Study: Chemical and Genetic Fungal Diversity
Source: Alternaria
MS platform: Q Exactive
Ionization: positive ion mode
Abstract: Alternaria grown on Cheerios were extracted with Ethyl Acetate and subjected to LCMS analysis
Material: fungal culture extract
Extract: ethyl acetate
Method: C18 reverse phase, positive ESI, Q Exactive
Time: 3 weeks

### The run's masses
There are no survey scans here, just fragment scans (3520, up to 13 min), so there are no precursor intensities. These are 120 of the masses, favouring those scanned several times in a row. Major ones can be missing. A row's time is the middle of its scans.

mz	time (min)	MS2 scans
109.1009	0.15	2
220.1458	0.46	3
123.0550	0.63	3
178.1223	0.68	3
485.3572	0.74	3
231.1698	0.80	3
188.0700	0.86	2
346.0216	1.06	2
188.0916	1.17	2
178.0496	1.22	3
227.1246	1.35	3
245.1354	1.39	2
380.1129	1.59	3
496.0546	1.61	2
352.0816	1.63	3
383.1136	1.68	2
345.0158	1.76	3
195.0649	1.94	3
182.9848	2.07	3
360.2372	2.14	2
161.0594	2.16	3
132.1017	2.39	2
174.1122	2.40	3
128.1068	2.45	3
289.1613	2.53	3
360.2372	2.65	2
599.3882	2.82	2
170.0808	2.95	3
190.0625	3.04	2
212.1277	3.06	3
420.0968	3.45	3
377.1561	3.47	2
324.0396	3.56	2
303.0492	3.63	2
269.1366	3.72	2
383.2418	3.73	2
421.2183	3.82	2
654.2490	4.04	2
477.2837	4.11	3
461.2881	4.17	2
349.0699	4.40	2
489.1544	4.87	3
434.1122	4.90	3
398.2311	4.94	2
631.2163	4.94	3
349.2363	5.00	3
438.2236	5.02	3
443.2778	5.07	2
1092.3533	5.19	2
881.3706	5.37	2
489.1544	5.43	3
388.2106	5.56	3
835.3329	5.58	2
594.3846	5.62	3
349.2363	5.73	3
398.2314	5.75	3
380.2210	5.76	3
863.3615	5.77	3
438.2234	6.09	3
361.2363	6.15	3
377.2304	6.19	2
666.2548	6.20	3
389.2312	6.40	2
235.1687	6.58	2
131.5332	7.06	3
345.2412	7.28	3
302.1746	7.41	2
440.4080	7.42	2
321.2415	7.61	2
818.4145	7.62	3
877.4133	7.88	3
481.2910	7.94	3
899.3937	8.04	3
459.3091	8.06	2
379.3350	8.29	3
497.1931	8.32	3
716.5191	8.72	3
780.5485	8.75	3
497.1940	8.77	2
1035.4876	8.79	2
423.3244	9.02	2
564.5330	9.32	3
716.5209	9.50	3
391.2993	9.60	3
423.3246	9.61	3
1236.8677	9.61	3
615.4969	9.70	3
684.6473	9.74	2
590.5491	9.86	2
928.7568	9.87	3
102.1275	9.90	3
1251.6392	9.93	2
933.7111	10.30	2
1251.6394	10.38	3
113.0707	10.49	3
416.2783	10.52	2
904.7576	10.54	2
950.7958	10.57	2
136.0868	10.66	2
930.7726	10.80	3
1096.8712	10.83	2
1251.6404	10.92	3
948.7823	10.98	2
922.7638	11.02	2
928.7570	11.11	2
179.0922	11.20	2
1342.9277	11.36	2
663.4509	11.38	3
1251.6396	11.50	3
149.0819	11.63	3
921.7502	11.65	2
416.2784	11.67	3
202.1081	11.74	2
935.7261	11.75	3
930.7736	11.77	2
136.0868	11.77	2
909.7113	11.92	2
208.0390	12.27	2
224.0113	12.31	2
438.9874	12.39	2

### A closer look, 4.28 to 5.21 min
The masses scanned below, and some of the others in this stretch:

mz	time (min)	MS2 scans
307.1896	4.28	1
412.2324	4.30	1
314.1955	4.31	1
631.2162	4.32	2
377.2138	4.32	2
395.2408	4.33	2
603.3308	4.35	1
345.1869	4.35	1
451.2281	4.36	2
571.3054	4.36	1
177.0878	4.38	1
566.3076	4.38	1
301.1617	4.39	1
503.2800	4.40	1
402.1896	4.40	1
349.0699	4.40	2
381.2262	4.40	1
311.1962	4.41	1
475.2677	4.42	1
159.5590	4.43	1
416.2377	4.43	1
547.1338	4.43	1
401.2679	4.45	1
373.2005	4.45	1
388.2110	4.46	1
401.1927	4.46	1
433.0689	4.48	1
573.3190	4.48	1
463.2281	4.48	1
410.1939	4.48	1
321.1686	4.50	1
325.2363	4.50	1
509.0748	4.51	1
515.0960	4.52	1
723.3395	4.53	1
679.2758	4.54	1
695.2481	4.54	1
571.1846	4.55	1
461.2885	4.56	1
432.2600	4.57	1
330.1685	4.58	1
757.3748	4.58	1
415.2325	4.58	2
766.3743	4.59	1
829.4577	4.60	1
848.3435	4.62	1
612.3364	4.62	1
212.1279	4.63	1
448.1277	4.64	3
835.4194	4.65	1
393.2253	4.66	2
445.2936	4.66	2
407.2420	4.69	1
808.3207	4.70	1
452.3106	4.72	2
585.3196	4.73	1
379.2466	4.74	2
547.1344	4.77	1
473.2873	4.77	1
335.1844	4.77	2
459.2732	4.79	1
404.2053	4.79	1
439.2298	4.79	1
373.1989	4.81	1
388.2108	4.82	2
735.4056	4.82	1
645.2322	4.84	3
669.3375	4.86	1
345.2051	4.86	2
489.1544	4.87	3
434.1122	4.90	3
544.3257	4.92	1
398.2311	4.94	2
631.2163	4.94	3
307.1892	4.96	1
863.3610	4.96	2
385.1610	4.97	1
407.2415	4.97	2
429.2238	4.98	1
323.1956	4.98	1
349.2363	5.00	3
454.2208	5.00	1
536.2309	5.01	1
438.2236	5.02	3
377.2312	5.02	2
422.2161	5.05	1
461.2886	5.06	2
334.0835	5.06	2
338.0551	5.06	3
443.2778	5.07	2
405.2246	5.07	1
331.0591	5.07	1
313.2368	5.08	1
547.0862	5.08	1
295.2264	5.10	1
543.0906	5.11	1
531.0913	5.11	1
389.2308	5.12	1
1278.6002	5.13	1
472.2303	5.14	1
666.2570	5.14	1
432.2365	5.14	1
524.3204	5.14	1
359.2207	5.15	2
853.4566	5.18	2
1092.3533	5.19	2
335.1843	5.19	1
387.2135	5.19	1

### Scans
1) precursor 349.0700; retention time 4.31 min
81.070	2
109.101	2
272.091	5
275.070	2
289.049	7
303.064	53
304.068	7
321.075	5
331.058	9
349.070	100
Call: Ion C20H13O6+, likely [M+H]+ of C20H12O6; structure open.
Peak assignments: 303.064: C19H11O4+ loss of CH2O2 | 321.075: C19H13O5+ loss of CO | 349.070: C20H13O6+ (precursor)
Possible structures for C20H12O6 [M+H]+ (probability): O=c1ccc2c3c4c(c(O)cc3c3ccc(O)c1c3-2)C(O)C1OC1C=4O 18% | Daldinone B, O=C1C(O)c2c(O)cc3c(c2C2OC12)-c1ccc(O)c2c(O)ccc-3c12 4% | Altertoxin III, O=C1c2c(O)ccc3c2C(c2ccc(O)c4c2C3C2OC2C4=O)C2OC12 4% | O=C1c2c(O)ccc3c2C(C2OC12)C1c2c-3ccc(O)c2C(=O)C2OC21 (in silico) 4% | none of these 70%

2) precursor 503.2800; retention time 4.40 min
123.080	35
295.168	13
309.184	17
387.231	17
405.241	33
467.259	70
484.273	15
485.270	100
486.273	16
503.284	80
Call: Ranked ion formulas (unconfirmed): C27H44NaO5S+, score 0.12. Losses from the precursor: H2O to 485.270, 2 H2O to 467.259. Small ions: 123.080 C8H11O+.

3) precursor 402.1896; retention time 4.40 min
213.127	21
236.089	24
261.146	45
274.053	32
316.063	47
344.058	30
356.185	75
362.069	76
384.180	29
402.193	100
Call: Losses from the precursor: H2O to 384.180, CH2O2 to 356.185.

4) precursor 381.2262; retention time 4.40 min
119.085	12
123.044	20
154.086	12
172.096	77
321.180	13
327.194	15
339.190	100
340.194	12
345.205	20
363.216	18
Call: Ion C21H33O6+, likely [M+H]+ of C21H32O6; structure open. Much of the strong signal is not assigned to this ion.

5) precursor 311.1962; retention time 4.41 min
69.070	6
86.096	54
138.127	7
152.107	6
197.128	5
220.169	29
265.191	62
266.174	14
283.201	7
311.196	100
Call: Ion formula probably C16H27N2O4+. This scan alone may not settle the call.
Peak assignments: 69.070: C5H9+ | 86.096: C5H12N+ | 138.127: C9H16N+ loss of C7H11NO4 | 152.107: C9H14NO+ loss of C7H13NO3 | 197.128: C10H17N2O2+ loss of C6H10O2 | 220.169: C14H22NO+ loss of C2H5NO3 | 265.191: C15H25N2O2+ loss of CH2O2 | 266.174: C15H24NO3+ loss of CH3NO | 283.201: C15H27N2O3+ loss of CO | 311.196: C16H27N2O4+ (precursor)

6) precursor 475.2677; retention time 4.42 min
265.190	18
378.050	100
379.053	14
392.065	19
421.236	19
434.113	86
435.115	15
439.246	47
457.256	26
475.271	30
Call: Ion formula probably C27H39O7+. Much of the strong signal is not assigned to this ion.

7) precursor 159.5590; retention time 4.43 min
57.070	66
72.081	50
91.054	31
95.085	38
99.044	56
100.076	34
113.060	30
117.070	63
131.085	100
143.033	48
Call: Unknown.

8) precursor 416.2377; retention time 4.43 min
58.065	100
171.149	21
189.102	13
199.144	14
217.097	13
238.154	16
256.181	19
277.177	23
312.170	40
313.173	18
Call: Ranked ion formulas (unconfirmed): C19H34N3O7+, score 0.60. Top candidate: [M+H]+ of C19H33N3O7. If C19H34N3O7+: peaks explained: 312.170 C18H22N3O2+, 256.181 C16H22N3+, 238.154 C12H20N3O2+, 217.097 C12H13N2O2+, 199.144 C10H19N2O2+, 189.102 C11H13N2O+, 171.149 C9H19N2O+, 58.065 C3H8N+.

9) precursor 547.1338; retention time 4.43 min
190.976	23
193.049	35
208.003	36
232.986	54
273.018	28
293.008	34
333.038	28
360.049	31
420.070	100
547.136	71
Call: No annotation.

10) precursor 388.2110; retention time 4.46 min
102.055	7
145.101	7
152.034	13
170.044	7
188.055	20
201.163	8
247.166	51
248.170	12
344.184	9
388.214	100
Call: Small ions: 170.044 C7H8NO4+, 145.101 C11H13+, 102.055 C4H8NO2+.

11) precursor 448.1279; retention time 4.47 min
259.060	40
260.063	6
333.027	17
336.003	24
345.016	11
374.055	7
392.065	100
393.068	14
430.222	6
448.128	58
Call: Ranked ion formulas (unconfirmed): C18H28NO8P2+, score 0.36. Losses from the precursor: C4H8 to 392.065.

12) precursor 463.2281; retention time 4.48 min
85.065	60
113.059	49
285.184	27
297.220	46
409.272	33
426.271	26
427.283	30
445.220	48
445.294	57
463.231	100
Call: Ion C23H36NaO8+, likely [M+Na]+ of C23H36O8; structure open.
Peak assignments: 85.065: C5H9O+ | 113.059: C6H9O2+ | 285.184: C19H25O2+ | 297.220: C21H29O+ | 445.220: C23H34NaO7+ loss of H2O | 463.231: C23H36NaO8+ (precursor)

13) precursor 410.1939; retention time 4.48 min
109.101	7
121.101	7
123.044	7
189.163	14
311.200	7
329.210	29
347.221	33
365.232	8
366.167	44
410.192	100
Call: Small ions: 123.044 C7H7O2+, 121.101 C9H13+, 109.101 C8H13+.

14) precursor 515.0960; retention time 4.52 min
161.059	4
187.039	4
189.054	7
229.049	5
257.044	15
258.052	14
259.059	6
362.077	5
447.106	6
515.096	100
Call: The ion is C28H19O10+.
Peak assignments: 161.059: C10H9O2+ | 187.039: C11H7O3+ | 189.054: C11H9O3+ | 229.049: C13H9O4+ | 257.044: C14H9O5+ | 258.052: C14H10O5+• | 259.059: C14H11O5+ | 362.077: C21H14O6+• | 515.096: C28H19O10+ (precursor)

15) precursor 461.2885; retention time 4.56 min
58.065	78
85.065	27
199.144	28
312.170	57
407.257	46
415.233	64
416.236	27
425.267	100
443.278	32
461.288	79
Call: Ion C27H41O6+, likely [M+H]+ of C27H40O6; structure open.

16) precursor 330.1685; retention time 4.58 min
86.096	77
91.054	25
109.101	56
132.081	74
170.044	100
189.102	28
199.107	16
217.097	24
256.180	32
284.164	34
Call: Ion C19H24NO4+, likely [M+H]+ of C19H23NO4; structure open.
Peak assignments: 86.096: C5H12N+ | 91.054: C7H7+ | 109.101: C8H13+ | 132.081: C9H10N+ loss of C10H14O4 | 170.044: C7H8NO4+ loss of C12H16 | 284.164: C18H22NO2+ loss of CH2O2

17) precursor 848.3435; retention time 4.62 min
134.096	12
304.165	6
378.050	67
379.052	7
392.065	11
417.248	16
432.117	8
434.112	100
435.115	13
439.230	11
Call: Small ions: 134.096 C9H12N+.

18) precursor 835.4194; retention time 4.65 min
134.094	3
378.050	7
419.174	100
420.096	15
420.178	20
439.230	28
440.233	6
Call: Ion formula probably C30H60N12NaO14+. This ion alone may not settle the call.

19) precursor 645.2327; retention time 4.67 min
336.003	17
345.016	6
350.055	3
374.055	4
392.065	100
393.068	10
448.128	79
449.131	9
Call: Ion formula probably C33H39O13+. What was isolated is the M+2 isotope of that ion.

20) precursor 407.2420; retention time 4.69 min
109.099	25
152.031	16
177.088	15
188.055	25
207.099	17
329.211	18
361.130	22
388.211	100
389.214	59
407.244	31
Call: Ion formula probably C23H35O6+. Much of the strong signal is not assigned to this ion.

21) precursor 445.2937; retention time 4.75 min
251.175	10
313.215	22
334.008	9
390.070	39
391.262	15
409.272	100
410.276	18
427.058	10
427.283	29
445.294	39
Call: Ion C27H41O5+, likely [M+H]+ of C27H40O5; structure open.
Peak assignments: 313.215: C21H29O2+ loss of C6H12O3 | 391.262: C27H35O2+ loss of 3 H2O | 409.272: C27H37O3+ loss of 2 H2O | 427.283: C27H39O4+ loss of H2O | 445.294: C27H41O5+ (precursor)

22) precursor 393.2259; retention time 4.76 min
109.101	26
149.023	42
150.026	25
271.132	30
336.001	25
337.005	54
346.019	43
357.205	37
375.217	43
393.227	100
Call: Ion C22H33O6+, likely [M+H]+ of C22H32O6; structure open.
Peak assignments: 109.101: C8H13+ | 149.023: C8H5O3+ | 357.205: C22H29O4+ loss of 2 H2O | 375.217: C22H31O5+ loss of H2O | 393.227: C22H33O6+ (precursor)

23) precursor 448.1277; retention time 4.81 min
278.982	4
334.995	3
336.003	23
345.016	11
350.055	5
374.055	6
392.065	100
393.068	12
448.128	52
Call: Reads as metal adduct ion.

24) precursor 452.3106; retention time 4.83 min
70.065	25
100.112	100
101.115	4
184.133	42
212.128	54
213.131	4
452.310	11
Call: Ion formula probably C24H42N3O5+. Likely class: Peptidomimetics.
Peak assignments: 70.065: C4H8N+ | 100.112: C6H14N+ | 184.133: C10H18NO2+ | 212.128: C11H18NO3+ | 452.310: C24H42N3O5+ (precursor)

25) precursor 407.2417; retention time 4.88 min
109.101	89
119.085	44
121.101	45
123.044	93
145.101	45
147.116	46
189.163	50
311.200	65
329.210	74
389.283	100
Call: Small ions: 147.116 C11H15+, 145.101 C11H13+, 123.044 C7H7O2+, 121.101 C9H13+, 119.085 C9H11+, 109.101 C8H13+.

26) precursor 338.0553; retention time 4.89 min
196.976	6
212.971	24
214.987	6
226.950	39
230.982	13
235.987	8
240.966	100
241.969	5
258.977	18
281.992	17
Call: Reads as inorganic or metal-containing ion.

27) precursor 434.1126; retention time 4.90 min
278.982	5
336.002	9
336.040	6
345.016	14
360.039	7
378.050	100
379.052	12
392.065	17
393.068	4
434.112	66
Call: Losses from the precursor: C3H6 to 392.065, C4H8 to 378.050.

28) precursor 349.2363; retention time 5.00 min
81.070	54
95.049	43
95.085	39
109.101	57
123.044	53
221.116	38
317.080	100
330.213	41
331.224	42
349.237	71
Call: The ion is C21H33O4+. Likely class: Prenol lipids.
Peak assignments: 81.070: C6H9+ | 95.049: C6H7O+ | 95.085: C7H11+ | 109.101: C8H13+ | 123.044: C7H7O2+ | 221.116: C13H17O3+ loss of C8H16O | 349.237: C21H33O4+ (precursor)

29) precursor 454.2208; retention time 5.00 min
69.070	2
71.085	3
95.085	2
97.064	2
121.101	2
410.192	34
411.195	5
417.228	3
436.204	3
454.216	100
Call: Small ions: 121.101 C9H13+, 97.064 C6H9O+, 95.085 C7H11+, 71.085 C5H11+, 69.070 C5H9+.

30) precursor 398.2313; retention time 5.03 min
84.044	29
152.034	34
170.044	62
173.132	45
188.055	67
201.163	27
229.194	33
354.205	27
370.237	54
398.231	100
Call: Ion C24H32NO4+, likely [M+H]+ of C24H31NO4; structure open. Likely class: Pyrrolines.
Peak assignments: 84.044: C4H6NO+ | 152.034: C7H6NO3+ | 170.044: C7H8NO4+ | 173.132: C13H17+ | 201.163: C15H21+ loss of C9H11NO4 | 229.194: C17H25+ loss of C7H7NO4 | 354.205: C22H28NO3+ loss of C2H4O | 370.237: C23H32NO3+ loss of CO | 398.231: C24H32NO4+ (precursor)
Possible structures for C24H31NO4 [M+H]+ (probability): Altercrasin E, CC=CC1C=C2C=CC3CC(C)CCC3C2(C)C(=O)C12C(=O)NC(C(C)O)C2=O 15% | CC=CC=CC1C=CC2CC(C)C=CC2C1(C)C(O)=C1C(=O)NC(C(C)O)C1=O (in silico) 10% | none of these 75%

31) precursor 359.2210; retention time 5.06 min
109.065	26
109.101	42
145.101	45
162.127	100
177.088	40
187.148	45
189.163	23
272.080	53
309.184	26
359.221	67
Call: Ion formula probably C22H31O4+.
Peak assignments: 109.065: C7H9O+ | 109.101: C8H13+ | 145.101: C11H13+ | 187.148: C14H19+ loss of C8H12O4 | 189.163: C14H21+ loss of C8H10O4 | 309.184: C21H25O2+ | 359.221: C22H31O4+ (precursor)

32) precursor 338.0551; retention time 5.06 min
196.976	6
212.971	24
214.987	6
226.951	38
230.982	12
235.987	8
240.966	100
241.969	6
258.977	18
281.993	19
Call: Reads as inorganic or metal-containing ion.

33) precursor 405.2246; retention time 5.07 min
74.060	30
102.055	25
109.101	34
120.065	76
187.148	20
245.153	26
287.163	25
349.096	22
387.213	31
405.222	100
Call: Ion C23H33O6+, likely [M+H]+ of C23H32O6; structure open. This scan alone may not settle the call.
Peak assignments: 109.101: C8H13+ | 187.148: C14H19+ | 245.153: C16H21O2+ loss of C7H12O4 | 287.163: C18H23O3+ loss of C5H10O3 | 405.222: C23H33O6+ (precursor)

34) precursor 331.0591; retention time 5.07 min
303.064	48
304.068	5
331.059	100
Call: Ion formula probably C20H11O5+.
Peak assignments: 303.064: C19H11O4+ loss of CO | 331.059: C20H11O5+ (precursor)
Possible structures for C20H10O5 [M+H]+ (probability): O=C1C(O)=c2c(c3ccc(=O)c4c(O)ccc2c4-3)-c2cccc(O)c21 25% | none of these 75%

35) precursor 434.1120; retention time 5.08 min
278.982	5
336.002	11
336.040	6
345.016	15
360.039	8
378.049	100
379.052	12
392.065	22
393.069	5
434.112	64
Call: Ranked ion formulas (unconfirmed): C17H26NO8P2+, score 0.46. Losses from the precursor: C3H6 to 392.065, C4H8 to 378.049.

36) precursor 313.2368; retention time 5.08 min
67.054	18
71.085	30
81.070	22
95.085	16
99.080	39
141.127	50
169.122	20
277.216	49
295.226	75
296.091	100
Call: Ion C18H33O4+, likely [M+H]+ of C18H32O4; structure open.
Peak assignments: 67.054: C5H7+ | 71.085: C5H11+ | 81.070: C6H9+ | 95.085: C7H11+ | 99.080: C6H11O+ | 141.127: C9H17O+ loss of C9H16O3 | 169.122: C10H17O2+ loss of C8H16O2 | 277.216: C18H29O2+ loss of 2 H2O | 295.226: C18H31O3+ loss of H2O

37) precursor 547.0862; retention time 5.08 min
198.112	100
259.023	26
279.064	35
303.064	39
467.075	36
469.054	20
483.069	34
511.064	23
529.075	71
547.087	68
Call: Ion C28H19O12+, likely [M+H]+ of C28H18O12; structure open.
Peak assignments: 259.023: C13H7O6+ | 279.064: C17H11O4+ | 303.064: C19H11O4+ | 467.075: C27H15O8+ loss of CH4O4 | 483.069: C27H15O9+ loss of CH2O2 + H2O | 511.064: C28H15O10+ loss of 2 H2O | 529.075: C28H17O11+ loss of H2O | 547.087: C28H19O12+ (precursor)

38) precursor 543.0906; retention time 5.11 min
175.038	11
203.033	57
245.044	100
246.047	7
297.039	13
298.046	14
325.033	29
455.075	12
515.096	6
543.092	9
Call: Ion C29H19O11+, likely [M+H]+ of C29H18O11; structure open.
Peak assignments: 175.038: C10H7O3+ | 203.033: C11H7O4+ | 245.044: C13H9O5+ | 297.039: C16H9O6+ | 298.046: C16H10O6+• | 325.033: C17H9O7+ | 455.075: C26H15O8+ loss of C3H4O3 | 515.096: C28H19O10+ loss of CO | 543.092: C29H19O11+ (precursor)

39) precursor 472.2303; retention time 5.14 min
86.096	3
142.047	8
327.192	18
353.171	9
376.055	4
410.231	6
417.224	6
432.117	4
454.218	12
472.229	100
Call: Ion C24H35NNaO7+, likely [M+Na]+ of C24H35NO7; structure open.
Peak assignments: 86.096: C5H12N+ | 142.047: C4H9NNaO3+ | 327.192: C19H28NaO3+ loss of C5H7NO4 | 353.171: C20H26NaO4+ loss of C4H9NO3 | 417.224: C22H34NaO6+ loss of C2HNO | 454.218: C24H33NNaO6+ loss of H2O | 472.229: C24H35NNaO7+ (precursor)

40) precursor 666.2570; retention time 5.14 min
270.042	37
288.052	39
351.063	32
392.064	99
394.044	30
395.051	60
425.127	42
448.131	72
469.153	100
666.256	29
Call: No confident match or formula.

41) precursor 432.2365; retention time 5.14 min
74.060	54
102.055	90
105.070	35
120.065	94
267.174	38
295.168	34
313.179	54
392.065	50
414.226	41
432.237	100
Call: Ion formula probably C24H34NO6+.
Peak assignments: 74.060: C3H8NO+ | 102.055: C4H8NO2+ | 105.070: C8H9+ | 120.065: C4H10NO3+ | 267.174: C19H23O+ loss of C5H11NO5 | 295.168: C20H23O2+ loss of C4H11NO4 | 313.179: C20H25O3+ loss of C4H9NO3 | 414.226: C24H32NO5+ loss of H2O | 432.237: C24H34NO6+ (precursor)

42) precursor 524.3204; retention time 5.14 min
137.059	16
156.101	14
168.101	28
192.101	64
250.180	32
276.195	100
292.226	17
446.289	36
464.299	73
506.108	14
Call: Ion formula probably C28H46NO8+. This ion alone may not settle the call.
Peak assignments: 137.059: C8H9O2+ | 156.101: C8H14NO2+ | 168.101: C9H14NO2+ | 192.101: C11H14NO2+ | 250.180: C15H24NO2+ | 276.195: C17H26NO2+ | 292.226: C18H30NO2+ | 446.289: C26H40NO5+ loss of C2H6O3 | 464.299: C26H42NO6+ loss of C2H4O2

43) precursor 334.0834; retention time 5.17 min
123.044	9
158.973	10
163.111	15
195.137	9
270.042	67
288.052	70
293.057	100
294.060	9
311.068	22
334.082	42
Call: Small ions: 163.111 C11H15O+, 123.044 C7H7O2+.

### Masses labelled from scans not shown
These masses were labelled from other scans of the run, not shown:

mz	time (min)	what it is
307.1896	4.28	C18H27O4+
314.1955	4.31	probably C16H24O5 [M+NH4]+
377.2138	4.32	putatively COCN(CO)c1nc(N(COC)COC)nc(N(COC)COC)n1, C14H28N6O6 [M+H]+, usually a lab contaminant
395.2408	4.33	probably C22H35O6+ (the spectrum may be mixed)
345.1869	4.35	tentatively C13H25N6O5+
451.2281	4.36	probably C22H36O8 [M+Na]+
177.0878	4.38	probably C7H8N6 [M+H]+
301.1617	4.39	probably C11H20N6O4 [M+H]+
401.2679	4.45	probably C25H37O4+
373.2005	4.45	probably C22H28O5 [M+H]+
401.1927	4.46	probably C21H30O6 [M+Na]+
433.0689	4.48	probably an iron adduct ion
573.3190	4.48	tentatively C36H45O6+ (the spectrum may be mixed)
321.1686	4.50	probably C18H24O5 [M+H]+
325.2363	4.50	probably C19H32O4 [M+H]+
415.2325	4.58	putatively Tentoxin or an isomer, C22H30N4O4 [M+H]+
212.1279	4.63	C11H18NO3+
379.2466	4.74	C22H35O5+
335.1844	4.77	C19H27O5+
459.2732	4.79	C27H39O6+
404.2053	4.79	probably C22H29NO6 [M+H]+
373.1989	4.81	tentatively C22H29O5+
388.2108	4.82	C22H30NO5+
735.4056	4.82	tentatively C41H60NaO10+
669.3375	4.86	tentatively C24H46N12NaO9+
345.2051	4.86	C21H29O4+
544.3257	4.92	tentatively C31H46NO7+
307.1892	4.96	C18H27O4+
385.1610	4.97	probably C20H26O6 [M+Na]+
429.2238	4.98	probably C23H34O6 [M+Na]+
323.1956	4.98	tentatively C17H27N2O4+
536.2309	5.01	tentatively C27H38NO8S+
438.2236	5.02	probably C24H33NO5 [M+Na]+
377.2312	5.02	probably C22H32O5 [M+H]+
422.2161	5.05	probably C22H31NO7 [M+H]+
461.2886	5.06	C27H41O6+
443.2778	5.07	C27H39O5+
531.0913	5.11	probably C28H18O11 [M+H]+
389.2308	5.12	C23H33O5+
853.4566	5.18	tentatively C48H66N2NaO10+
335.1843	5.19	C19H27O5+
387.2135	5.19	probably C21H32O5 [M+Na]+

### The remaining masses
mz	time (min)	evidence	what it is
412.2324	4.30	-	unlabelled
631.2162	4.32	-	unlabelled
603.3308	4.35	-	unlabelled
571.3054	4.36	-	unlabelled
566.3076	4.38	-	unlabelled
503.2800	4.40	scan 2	unlabelled
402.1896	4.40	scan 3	unlabelled
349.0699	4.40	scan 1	probably C20H12O6 [M+H]+
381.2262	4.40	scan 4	probably C21H32O6 [M+H]+ (the spectrum may be mixed)
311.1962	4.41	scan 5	tentatively C16H27N2O4+
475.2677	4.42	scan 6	tentatively C27H39O7+ (the spectrum may be mixed)
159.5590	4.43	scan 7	unlabelled
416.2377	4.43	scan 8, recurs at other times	unlabelled (perhaps background, or a peak's tail)
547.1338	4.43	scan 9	unlabelled
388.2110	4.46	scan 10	unlabelled
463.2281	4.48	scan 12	probably C23H36O8 [M+Na]+
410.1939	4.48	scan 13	unlabelled
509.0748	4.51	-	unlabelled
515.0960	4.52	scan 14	C28H19O10+
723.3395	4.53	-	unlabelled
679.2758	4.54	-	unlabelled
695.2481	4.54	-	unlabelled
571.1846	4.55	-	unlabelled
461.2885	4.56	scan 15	probably C27H40O6 [M+H]+
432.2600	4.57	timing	probably [M+NH4]+ of the molecule that gives 415.2325 (putatively Tentoxin or an isomer)
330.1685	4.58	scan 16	probably C19H23NO4 [M+H]+
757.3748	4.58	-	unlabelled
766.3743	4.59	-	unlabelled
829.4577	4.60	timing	probably [2M+H]+ of the molecule that gives 415.2325 (putatively Tentoxin or an isomer)
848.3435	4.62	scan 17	unlabelled
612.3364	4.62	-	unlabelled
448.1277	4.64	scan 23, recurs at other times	probably a metal adduct ion (perhaps background, or a peak's tail)
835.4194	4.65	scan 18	tentatively C30H60N12NaO14+
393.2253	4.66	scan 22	probably C22H32O6 [M+H]+
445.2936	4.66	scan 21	probably C27H40O5 [M+H]+
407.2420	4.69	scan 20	tentatively C23H35O6+ (the spectrum may be mixed)
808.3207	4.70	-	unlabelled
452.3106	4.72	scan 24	tentatively C24H42N3O5+
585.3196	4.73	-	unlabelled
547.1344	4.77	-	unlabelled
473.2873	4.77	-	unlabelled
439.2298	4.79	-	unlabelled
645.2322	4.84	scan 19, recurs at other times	perhaps an isotope peak of C33H39O13+ (perhaps background, or a peak's tail)
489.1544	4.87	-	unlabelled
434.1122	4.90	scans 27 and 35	unlabelled
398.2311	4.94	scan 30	probably C24H31NO4 [M+H]+
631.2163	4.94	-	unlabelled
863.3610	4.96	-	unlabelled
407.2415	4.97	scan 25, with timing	probably [M+H]+ of the molecule that gives 429.2238 (C23H34O6)
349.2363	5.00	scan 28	C21H33O4+
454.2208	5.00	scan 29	unlabelled
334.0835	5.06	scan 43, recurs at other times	unlabelled (perhaps background, or a peak's tail)
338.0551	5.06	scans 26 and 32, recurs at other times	probably an inorganic or metal-containing ion (perhaps background, or a peak's tail)
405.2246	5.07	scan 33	probably C23H32O6 [M+H]+
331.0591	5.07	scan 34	tentatively C20H11O5+
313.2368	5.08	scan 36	probably C18H32O4 [M+H]+
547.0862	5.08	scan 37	probably C28H18O12 [M+H]+
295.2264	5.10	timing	probably [M+H-H2O]+ of the molecule that gives 313.2368 (C18H32O4)
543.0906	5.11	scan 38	probably C29H18O11 [M+H]+
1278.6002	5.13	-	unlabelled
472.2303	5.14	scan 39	probably C24H35NO7 [M+Na]+
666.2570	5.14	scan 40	unlabelled
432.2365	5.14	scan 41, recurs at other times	tentatively C24H34NO6+ (perhaps background, or a peak's tail)
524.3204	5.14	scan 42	tentatively C28H46NO8+
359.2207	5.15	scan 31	tentatively C22H31O4+
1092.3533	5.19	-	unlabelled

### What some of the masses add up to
- At 4.58 min, 3 masses probably come from one molecule, putatively Tentoxin or an isomer (C22H30N4O4): 415.2325 [M+H]+, 432.2600 [M+NH4]+ and 829.4577 [2M+H]+.
- At 4.98 min, 2 masses probably come from one molecule, C23H34O6: 429.2238 [M+Na]+ and 407.2415 [M+H]+.
- At 5.08 min, 2 masses probably come from one molecule, C18H32O4: 313.2368 [M+H]+ and 295.2264 [M+H-H2O]+.